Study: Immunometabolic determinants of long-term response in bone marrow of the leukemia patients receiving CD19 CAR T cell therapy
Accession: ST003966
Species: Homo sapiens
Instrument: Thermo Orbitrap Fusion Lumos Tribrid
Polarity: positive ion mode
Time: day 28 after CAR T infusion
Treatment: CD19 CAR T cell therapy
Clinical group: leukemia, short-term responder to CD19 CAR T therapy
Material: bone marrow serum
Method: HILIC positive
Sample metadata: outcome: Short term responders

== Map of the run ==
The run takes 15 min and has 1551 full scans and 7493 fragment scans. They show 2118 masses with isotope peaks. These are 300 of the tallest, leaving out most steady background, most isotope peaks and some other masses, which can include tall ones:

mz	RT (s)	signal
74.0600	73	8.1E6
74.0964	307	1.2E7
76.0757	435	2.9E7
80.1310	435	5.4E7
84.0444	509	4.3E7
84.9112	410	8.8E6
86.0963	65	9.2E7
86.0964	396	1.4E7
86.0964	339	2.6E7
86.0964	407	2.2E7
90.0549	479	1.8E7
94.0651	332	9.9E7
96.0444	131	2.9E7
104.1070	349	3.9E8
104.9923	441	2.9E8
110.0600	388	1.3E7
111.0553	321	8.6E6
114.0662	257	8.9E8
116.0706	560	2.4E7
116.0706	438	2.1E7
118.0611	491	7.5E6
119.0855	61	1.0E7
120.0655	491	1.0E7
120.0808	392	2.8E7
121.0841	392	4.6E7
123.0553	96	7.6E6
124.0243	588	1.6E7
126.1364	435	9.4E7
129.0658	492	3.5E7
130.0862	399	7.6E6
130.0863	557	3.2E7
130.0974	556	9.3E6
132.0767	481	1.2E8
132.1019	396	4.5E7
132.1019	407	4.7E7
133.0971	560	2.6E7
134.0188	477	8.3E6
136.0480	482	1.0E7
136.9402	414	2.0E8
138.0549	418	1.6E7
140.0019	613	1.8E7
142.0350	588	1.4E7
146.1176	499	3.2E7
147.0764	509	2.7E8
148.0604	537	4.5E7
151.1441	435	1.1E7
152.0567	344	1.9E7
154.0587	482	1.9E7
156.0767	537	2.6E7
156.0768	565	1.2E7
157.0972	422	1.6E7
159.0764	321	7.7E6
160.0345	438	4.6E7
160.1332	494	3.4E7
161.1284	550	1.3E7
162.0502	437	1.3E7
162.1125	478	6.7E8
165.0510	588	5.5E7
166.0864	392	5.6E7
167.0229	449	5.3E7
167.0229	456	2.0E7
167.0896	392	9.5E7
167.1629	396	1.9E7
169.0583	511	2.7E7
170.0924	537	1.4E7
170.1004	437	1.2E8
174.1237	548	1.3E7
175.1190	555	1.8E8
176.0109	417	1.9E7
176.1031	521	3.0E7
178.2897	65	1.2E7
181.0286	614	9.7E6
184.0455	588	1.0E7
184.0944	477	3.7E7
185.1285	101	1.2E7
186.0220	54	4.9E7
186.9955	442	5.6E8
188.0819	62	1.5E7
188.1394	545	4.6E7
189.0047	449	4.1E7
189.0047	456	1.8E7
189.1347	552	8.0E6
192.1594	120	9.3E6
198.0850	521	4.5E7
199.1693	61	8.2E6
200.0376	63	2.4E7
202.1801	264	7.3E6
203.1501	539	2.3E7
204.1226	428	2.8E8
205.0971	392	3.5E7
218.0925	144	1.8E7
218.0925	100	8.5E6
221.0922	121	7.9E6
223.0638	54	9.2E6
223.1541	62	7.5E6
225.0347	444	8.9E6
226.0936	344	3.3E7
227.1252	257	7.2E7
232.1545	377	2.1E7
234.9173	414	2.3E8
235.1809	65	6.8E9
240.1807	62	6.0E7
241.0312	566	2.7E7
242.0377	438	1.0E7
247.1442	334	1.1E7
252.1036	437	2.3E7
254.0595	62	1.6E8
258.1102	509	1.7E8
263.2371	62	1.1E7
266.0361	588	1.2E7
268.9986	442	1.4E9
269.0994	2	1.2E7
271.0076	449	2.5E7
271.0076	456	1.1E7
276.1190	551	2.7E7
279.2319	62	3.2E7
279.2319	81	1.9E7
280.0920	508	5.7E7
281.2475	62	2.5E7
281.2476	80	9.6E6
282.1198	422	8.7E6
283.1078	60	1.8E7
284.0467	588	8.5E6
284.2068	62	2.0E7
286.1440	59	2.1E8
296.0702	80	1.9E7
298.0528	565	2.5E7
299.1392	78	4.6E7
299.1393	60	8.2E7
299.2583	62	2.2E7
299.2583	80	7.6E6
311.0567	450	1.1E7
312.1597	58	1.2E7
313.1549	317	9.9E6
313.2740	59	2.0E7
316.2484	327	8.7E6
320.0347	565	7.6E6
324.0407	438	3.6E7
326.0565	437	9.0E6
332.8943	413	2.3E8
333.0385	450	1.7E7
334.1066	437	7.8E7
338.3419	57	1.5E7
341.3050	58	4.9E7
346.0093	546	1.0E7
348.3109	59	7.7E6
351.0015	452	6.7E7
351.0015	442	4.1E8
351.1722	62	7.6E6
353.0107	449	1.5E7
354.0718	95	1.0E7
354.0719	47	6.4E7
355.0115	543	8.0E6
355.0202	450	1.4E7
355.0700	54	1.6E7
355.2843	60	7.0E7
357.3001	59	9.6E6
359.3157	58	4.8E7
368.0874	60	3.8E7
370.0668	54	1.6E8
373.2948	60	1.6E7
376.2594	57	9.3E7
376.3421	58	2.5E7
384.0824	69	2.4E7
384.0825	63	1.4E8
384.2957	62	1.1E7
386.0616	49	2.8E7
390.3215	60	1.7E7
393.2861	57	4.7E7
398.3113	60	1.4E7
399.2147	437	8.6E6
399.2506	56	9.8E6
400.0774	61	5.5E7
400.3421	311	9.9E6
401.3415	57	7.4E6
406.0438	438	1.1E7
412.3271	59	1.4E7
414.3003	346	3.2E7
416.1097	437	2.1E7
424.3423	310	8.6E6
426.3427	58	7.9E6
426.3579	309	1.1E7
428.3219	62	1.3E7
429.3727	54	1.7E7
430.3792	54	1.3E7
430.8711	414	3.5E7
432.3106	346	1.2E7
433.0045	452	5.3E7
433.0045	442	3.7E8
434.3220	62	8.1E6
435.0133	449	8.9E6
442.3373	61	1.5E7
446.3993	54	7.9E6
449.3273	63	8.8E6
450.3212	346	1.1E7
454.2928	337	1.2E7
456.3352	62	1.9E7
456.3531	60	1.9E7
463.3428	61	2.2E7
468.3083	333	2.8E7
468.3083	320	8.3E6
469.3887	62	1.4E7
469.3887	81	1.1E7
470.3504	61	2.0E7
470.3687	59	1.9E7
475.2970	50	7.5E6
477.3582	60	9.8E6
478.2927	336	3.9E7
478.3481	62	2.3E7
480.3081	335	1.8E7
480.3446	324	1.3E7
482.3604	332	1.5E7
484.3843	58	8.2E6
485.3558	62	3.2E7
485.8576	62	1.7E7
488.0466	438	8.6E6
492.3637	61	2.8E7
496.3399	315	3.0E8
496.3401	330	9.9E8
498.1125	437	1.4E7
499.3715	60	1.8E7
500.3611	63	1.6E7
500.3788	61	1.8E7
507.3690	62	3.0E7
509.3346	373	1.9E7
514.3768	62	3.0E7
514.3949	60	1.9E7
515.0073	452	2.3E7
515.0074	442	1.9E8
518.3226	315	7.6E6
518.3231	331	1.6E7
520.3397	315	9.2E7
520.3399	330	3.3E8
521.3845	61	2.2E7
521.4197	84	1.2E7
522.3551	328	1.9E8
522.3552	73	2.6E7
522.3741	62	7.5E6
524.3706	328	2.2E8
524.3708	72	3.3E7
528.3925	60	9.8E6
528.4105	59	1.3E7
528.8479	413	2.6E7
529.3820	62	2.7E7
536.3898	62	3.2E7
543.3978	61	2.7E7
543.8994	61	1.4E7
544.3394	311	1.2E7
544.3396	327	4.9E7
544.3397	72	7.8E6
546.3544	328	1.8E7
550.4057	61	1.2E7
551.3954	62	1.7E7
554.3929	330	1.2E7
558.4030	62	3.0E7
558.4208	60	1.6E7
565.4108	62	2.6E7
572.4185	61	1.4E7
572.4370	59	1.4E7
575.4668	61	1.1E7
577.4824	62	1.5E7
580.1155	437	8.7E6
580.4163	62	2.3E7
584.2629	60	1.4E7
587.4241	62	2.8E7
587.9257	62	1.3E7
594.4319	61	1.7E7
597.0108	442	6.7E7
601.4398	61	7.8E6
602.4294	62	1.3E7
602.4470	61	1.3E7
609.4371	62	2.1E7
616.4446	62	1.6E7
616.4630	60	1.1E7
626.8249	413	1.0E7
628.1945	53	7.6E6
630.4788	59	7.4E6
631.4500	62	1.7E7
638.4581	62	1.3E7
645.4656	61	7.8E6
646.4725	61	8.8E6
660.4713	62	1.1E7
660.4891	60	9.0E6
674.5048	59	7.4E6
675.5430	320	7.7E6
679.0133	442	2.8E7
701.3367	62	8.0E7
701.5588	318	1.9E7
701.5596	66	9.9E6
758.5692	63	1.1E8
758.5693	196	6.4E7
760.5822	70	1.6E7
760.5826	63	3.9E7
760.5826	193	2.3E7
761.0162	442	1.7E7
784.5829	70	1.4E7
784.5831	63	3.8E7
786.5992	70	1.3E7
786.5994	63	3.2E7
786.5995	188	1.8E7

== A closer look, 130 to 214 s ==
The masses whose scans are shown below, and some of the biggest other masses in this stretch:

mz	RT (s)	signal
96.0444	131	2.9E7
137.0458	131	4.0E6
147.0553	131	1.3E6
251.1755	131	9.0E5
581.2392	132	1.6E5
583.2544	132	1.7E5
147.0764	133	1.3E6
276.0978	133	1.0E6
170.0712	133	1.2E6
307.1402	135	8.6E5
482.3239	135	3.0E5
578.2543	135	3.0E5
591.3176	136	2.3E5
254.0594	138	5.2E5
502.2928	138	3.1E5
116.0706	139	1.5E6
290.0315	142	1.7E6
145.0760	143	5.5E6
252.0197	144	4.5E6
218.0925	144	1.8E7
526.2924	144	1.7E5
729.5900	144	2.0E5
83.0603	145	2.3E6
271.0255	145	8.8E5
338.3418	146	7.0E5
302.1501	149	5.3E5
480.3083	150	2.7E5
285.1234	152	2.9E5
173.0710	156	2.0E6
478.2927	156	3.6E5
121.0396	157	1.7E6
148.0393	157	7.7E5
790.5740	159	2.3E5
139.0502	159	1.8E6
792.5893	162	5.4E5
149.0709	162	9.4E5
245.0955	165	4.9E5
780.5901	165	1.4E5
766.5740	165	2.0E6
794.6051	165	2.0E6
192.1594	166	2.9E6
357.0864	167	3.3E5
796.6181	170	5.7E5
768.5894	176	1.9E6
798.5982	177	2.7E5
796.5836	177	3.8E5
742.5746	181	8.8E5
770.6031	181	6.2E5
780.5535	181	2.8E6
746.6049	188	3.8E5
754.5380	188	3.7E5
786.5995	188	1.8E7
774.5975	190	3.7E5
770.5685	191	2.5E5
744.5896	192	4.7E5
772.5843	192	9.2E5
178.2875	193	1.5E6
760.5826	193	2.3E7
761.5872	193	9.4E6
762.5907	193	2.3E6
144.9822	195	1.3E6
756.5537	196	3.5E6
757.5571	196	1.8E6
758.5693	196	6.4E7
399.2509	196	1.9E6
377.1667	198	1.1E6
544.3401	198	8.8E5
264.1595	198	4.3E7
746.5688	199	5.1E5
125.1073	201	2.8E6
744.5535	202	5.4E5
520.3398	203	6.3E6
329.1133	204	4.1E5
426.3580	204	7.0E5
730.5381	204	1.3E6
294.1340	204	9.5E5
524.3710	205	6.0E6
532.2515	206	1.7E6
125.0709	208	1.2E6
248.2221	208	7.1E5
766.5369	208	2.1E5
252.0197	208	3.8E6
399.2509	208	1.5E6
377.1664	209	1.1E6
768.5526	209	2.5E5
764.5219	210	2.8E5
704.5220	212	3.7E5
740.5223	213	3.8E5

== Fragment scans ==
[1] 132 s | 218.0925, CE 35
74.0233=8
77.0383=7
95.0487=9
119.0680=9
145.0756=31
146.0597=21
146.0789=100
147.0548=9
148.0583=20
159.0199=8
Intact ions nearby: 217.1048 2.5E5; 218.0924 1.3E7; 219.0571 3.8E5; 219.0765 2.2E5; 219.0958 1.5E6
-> Best ion formula, uncertain: C11H12N3O2+. Much of the strong signal is not assigned to this ion.

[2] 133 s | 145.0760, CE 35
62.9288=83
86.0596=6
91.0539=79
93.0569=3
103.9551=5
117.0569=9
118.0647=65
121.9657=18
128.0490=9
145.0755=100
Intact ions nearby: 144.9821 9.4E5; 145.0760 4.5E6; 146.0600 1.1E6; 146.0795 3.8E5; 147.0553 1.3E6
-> Appears at about the same time as scan 1, whose fragments include this mass, so it may be a piece formed before the scan. Without that clue: Ion C9H9N2+, likely [M+H]+ of C9H8N2; structure open.
Structure candidates for C9H8N2 [M+H]+, most likely first: 3-Aminoquinoline, Nc1cnc2ccccc2c1 25%; 5-aminoisoquinoline, Nc1cccc2cnccc12 6%; other 69%

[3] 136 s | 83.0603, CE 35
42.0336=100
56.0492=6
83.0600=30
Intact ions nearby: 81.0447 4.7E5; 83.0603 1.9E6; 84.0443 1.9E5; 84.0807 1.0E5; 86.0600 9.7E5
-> Composition C4H7N2+; not identified further.

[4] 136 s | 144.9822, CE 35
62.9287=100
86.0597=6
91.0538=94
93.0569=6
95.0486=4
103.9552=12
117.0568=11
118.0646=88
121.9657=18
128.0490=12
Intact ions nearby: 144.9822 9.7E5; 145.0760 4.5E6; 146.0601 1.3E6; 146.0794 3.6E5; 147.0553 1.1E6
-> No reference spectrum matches. Formula: undetermined. The spectrum may be mixed.

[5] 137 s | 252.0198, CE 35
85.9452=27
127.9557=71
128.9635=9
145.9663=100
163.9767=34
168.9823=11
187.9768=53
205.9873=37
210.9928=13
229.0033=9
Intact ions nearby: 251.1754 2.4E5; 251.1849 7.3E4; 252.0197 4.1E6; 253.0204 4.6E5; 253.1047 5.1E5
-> Likely inorganic or metal-containing ion.

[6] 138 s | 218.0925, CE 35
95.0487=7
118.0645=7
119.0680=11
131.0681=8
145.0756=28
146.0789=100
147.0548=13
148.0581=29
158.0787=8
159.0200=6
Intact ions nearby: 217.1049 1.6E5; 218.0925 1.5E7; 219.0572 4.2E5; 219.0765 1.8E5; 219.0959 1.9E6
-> Best ion formula, uncertain: C11H12N3O2+. Much of the strong signal is not assigned to this ion.

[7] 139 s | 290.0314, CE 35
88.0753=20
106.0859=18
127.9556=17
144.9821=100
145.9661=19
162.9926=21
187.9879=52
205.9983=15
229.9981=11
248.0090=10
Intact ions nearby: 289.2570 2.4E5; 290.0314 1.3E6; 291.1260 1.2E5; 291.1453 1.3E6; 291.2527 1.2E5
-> Likely iron adduct ion: FeC9H16NO6+.

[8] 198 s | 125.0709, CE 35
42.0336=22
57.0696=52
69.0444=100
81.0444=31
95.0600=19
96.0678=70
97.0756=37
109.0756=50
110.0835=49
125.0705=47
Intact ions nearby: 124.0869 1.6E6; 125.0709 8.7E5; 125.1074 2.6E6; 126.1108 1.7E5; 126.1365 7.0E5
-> Ion C6H9N2O+, likely [M+H]+ of C6H8N2O; structure open. The spectrum may be mixed.
Structure candidates, most likely first: Cn1cnc(CC=O)c1 as [M+H]+ 9%; 1-(1H-imidazol-3-ium-3-yl)propan-2-one, CC(=O)C[n+]1cc[nH]c1 as [M+H]+ 7%; other 84%

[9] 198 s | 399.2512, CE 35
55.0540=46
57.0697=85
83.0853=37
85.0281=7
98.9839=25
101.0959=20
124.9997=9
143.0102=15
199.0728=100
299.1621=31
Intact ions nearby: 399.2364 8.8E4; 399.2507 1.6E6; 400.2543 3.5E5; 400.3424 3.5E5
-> [M+H]+ of C18H39O7P; best candidate, uncertain: Tri(butoxyethyl)phosphate, CCCCOCCOP(=O)(OCCOCCCC)OCCOCCCC.
Structure candidates for C18H39O7P [M+H]+, most likely first: Tri(butoxyethyl)phosphate, CCCCOCCOP(=O)(OCCOCCCC)OCCOCCCC 55%; other 45%

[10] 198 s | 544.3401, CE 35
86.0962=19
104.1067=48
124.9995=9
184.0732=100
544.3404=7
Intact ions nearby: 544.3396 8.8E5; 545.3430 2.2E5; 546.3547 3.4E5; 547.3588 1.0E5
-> A weak lead: LPC 20:4, C28H50NO7P, [M+H]+.

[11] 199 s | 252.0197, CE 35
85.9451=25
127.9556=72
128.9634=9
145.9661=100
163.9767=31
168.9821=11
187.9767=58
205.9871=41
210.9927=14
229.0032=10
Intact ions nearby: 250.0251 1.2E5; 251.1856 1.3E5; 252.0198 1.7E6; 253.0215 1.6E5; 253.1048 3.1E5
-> Likely inorganic or metal-containing ion.

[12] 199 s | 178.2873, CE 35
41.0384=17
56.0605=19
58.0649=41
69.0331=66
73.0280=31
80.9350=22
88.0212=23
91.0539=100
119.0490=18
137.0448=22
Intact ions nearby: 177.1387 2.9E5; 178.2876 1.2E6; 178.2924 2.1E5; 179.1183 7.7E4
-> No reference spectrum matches. Formula: undetermined.

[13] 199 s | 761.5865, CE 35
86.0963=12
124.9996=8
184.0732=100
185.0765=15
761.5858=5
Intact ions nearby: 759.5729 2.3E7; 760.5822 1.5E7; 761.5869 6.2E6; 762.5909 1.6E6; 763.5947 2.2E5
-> Probably PC 34:1, C42H82NO8P, as [M+H]+. The selected precursor is its M+1 isotope peak.

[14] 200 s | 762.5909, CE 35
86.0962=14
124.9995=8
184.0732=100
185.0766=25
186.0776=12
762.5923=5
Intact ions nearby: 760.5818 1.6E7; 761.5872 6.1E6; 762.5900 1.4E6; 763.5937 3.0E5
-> Probably PC 34:1, C42H82NO8P, as [M+H]+. The selected precursor is its M+2 isotope peak.

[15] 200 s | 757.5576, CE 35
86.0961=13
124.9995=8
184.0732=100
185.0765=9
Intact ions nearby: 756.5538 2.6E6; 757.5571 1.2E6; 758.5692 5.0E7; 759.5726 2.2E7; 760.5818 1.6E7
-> [M+H]+ of PC 34:3, C42H78NO8P. The selected precursor is its M+1 isotope peak.

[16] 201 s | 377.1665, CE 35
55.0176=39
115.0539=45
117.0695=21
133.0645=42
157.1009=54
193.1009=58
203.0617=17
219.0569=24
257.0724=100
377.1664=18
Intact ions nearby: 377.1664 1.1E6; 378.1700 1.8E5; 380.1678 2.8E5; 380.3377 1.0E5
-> Best ion formula, uncertain: C24H26O2P+.

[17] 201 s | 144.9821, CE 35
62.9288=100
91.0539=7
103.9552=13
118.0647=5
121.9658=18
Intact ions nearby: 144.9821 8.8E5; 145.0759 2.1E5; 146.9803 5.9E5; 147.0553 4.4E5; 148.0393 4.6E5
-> Likely inorganic or metal-containing ion.

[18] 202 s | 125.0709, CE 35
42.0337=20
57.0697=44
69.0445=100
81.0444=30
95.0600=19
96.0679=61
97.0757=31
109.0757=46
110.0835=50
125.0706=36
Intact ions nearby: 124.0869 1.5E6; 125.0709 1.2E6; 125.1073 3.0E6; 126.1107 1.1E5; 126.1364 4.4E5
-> Ion C6H9N2O+, likely [M+H]+ of C6H8N2O; structure open. The spectrum may be mixed.
Structure candidates, most likely first: Cn1cnc(CC=O)c1 as [M+H]+ 9%; 1-(1H-imidazol-3-ium-3-yl)propan-2-one, CC(=O)C[n+]1cc[nH]c1 as [M+H]+ 7%; other 84%

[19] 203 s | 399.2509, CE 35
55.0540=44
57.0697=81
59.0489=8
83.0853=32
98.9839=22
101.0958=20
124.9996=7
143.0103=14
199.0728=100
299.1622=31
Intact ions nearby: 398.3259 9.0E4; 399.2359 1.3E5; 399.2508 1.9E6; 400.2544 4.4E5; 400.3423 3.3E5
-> [M+H]+ of C18H39O7P; best candidate, uncertain: Tri(butoxyethyl)phosphate, CCCCOCCOP(=O)(OCCOCCCC)OCCOCCCC. Likely class: Organic phosphoric acids and derivatives.
Structure candidates for C18H39O7P [M+H]+, most likely first: Tri(butoxyethyl)phosphate, CCCCOCCOP(=O)(OCCOCCCC)OCCOCCCC 55%; other 45%

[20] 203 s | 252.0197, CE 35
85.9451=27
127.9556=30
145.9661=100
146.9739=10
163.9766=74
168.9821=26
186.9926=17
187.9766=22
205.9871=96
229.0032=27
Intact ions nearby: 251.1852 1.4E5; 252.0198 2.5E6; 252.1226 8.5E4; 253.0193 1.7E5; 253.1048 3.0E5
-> Likely inorganic or metal-containing ion.

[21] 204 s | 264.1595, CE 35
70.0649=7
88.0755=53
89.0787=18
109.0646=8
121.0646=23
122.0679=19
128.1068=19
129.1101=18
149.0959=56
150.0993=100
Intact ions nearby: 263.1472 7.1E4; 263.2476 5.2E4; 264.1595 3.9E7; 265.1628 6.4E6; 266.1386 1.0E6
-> Ion C15H22NO3+, likely [M+H]+ of C15H21NO3; structure open. Much of the strong signal is not assigned to this ion.

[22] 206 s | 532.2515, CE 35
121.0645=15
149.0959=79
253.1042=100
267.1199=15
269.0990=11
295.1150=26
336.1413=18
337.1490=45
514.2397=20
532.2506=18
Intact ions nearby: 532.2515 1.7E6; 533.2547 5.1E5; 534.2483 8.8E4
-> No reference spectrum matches. Ranked ion formulas (unconfirmed): C26H39NNaO9+ 0.83. Top candidate: [M+Na]+ of C26H39NO9. Losses from the precursor: H2O to 514.2397. Small ions: 149.0959 C10H13O+, 121.0645 C8H9O+.

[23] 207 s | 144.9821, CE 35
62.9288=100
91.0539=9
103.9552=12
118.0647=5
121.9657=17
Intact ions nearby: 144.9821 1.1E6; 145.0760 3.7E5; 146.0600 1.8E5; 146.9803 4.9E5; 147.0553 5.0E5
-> Likely inorganic or metal-containing ion.

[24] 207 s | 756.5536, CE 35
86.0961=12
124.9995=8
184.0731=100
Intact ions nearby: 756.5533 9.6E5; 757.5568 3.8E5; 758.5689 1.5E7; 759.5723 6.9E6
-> Ion C42H79NO8P+, likely [M+H]+ of C42H78NO8P; structure open. Likely class: Glycerophospholipids.

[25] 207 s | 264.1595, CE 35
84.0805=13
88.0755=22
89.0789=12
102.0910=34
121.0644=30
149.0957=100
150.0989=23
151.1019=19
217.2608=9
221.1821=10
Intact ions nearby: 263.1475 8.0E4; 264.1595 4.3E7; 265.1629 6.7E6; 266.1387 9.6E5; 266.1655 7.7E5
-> Ion C15H22NO3+, likely [M+H]+ of C15H21NO3; structure open.
Structure candidates for C15H21NO3 [M+H]+, most likely first: 2-(4-methoxyphenyl)-2-methyl-1-morpholin-4-ylpropan-1-one, COc1ccc(C(C)(C)C(=O)N2CCOCC2)cc1 6%; 1-(4-methoxyphenyl)-2-methyl-2-morpholin-4-ylpropan-1-one, COc1ccc(C(=O)C(C)(C)N2CCOCC2)cc1 4%; 2-(2-methoxyphenyl)-2-methyl-1-morpholin-4-ylpropan-1-one, COc1ccccc1C(C)(C)C(=O)N1CCOCC1 3%; other 87%

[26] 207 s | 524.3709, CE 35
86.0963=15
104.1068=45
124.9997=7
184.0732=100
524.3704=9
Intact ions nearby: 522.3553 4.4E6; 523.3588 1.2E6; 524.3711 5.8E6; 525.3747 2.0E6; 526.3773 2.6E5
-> lysophosphatidylcholine; LPC 18:0; C26H54NO7P; [M+H]+. The spectrum gives chain length, not branching or attachment site.

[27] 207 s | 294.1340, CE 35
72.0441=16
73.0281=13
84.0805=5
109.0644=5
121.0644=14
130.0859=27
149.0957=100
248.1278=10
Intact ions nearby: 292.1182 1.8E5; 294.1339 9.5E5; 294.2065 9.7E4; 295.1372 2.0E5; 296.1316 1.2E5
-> Ion C15H20NO5+, likely [M+H]+ of C15H19NO5; structure open.

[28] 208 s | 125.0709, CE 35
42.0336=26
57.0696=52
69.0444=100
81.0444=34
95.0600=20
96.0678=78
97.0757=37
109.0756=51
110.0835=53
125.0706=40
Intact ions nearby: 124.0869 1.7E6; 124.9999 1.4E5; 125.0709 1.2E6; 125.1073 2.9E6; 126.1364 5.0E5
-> Ion C6H9N2O+, likely [M+H]+ of C6H8N2O; structure open. The spectrum may be mixed.
Structure candidates, most likely first: Cn1cnc(CC=O)c1 as [M+H]+ 9%; 1-(1H-imidazol-3-ium-3-yl)propan-2-one, CC(=O)C[n+]1cc[nH]c1 as [M+H]+ 7%; other 84%

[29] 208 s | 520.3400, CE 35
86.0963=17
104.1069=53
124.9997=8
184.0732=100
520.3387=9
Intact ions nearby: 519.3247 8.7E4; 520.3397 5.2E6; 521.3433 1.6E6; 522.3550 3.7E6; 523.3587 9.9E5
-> [M+H]+ of LPC 18:2, C26H50NO7P (rule-based lipid annotation). Double-bond position and branching are not determined.

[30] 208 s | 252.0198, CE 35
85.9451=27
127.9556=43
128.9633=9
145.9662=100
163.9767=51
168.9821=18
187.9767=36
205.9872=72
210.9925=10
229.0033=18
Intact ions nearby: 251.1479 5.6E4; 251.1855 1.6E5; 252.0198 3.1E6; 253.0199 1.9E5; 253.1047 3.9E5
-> Likely inorganic or metal-containing ion.

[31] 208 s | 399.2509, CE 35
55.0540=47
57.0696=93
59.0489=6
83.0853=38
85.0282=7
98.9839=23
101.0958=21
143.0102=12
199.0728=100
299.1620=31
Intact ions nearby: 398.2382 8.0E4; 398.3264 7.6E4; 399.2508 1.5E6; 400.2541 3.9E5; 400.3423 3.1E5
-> [M+H]+ of C18H39O7P; best candidate, uncertain: Tri(butoxyethyl)phosphate, CCCCOCCOP(=O)(OCCOCCCC)OCCOCCCC. Likely class: Organic phosphoric acids and derivatives.
Structure candidates for C18H39O7P [M+H]+, most likely first: Tri(butoxyethyl)phosphate, CCCCOCCOP(=O)(OCCOCCCC)OCCOCCCC 55%; other 45%

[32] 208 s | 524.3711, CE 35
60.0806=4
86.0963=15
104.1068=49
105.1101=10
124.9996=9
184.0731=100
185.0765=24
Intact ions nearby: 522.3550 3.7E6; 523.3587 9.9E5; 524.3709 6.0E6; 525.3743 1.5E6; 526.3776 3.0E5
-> [M+H]+ of LPC 18:0, C26H54NO7P (rule-based lipid annotation). Branching and the place of the chain on the backbone are not determined.

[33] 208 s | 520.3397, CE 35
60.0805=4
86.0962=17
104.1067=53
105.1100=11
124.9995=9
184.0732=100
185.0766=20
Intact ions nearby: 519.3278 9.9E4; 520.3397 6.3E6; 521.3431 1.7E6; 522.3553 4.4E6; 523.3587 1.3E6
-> lysophosphatidylcholine; LPC 18:2; C26H50NO7P; [M+H]+. The chain is known only by its carbons and double bonds.

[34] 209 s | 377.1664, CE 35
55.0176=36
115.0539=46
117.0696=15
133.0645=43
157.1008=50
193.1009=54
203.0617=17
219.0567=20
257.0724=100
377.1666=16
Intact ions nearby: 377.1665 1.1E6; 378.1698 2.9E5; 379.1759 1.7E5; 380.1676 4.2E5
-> Best ion formula, uncertain: C24H26O2P+.

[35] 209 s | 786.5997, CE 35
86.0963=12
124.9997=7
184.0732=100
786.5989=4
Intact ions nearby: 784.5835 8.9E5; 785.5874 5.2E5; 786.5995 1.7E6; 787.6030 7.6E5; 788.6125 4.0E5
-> Composition C44H85NO8P+; not identified further.

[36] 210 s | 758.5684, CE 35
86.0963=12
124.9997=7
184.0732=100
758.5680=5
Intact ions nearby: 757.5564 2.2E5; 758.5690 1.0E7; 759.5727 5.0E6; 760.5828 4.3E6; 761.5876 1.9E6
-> [M+H]+ of PC 34:2, C42H80NO8P.

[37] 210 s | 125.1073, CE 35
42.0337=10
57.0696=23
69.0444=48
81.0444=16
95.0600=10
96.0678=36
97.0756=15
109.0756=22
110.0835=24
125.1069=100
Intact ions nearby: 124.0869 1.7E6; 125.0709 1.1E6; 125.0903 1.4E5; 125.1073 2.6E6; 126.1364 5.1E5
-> Composition C7H13N2+; not identified further.

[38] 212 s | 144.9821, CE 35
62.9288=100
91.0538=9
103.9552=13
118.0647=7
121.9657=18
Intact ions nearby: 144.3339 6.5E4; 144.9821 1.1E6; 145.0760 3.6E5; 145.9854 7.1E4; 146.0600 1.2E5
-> Likely inorganic or metal-containing ion.

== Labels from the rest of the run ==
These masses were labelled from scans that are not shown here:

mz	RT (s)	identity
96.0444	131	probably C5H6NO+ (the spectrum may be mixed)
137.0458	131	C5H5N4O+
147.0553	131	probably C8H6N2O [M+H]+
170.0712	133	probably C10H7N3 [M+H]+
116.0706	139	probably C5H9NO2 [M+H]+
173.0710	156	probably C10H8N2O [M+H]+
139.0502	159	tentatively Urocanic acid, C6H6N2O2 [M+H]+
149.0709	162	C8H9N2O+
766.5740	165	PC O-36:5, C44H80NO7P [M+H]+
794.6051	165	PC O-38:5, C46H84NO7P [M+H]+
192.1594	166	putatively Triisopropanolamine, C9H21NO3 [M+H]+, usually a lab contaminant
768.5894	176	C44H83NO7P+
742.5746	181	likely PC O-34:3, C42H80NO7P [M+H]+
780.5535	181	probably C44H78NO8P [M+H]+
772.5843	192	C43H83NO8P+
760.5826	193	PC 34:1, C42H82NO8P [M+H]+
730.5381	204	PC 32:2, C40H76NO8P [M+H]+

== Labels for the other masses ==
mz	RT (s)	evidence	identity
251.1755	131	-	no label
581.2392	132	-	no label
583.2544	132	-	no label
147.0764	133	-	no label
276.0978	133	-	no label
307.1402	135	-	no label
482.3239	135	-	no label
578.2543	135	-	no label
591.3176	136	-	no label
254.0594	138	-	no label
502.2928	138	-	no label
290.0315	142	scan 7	probably an iron adduct ion
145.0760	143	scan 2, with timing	C9H9N2+, probably an in-source fragment of the molecule that gives 218.0925 (tentatively C11H12N3O2+)
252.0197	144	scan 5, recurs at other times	probably an inorganic or metal-containing ion (perhaps background, or a peak's tail)
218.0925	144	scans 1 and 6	tentatively C11H12N3O2+ (the spectrum may be mixed)
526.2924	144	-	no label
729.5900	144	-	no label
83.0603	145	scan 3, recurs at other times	C4H7N2+ (perhaps background, or a peak's tail)
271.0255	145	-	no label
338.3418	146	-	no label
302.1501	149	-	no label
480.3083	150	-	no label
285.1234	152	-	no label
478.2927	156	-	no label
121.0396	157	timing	probably [M+H-H2O]+ of the molecule that gives 139.0502 (tentatively Urocanic acid)
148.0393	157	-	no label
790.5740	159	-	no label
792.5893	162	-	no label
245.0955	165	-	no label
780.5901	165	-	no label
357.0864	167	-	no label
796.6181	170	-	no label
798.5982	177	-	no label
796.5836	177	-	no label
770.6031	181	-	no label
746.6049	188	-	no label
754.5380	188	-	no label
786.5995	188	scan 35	C44H85NO8P+
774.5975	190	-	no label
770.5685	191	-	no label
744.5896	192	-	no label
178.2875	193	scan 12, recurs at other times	no label (perhaps background, or a peak's tail)
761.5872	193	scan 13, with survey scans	probably an isotope peak of 760.5826
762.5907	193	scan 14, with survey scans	probably an isotope peak of 760.5826
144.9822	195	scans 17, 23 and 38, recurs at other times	probably an inorganic or metal-containing ion (perhaps background, or a peak's tail)
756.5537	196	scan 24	probably C42H78NO8P [M+H]+
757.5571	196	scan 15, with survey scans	probably an isotope peak of 756.5537
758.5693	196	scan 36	PC 34:2, C42H80NO8P [M+H]+
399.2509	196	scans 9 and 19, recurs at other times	tentatively Tri(butoxyethyl)phosphate, C18H39O7P [M+H]+, usually a lab contaminant (perhaps background, or a peak's tail)
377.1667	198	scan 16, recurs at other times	tentatively C24H26O2P+ (perhaps background, or a peak's tail)
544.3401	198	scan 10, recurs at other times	tentatively LPC 20:4, C28H50NO7P [M+H]+ (perhaps background, or a peak's tail)
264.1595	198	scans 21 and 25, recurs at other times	probably C15H21NO3 [M+H]+ (the spectrum may be mixed) (perhaps background, or a peak's tail)
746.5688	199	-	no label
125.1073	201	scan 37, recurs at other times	C7H13N2+ (perhaps background, or a peak's tail)
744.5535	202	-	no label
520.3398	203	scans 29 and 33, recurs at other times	LPC 18:2, C26H50NO7P [M+H]+ (perhaps background, or a peak's tail)
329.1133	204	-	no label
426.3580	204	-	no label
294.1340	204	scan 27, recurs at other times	probably C15H19NO5 [M+H]+ (perhaps background, or a peak's tail)
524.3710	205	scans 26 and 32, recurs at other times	LPC 18:0, C26H54NO7P [M+H]+ (perhaps background, or a peak's tail)
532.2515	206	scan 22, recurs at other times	no label (perhaps background, or a peak's tail)
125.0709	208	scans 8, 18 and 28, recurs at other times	probably C6H8N2O [M+H]+ (the spectrum may be mixed) (perhaps background, or a peak's tail)
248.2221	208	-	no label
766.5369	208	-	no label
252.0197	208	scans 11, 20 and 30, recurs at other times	probably an inorganic or metal-containing ion (perhaps background, or a peak's tail)
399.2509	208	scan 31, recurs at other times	tentatively Tri(butoxyethyl)phosphate, C18H39O7P [M+H]+, usually a lab contaminant (perhaps background, or a peak's tail)
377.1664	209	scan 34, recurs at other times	tentatively C24H26O2P+ (perhaps background, or a peak's tail)
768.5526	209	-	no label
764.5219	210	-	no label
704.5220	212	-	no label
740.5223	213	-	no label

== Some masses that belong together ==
- At 159 s, 2 masses probably come from one molecule, tentatively Urocanic acid (C6H6N2O2): 139.0502 [M+H]+ and 121.0396 [M+H-H2O]+.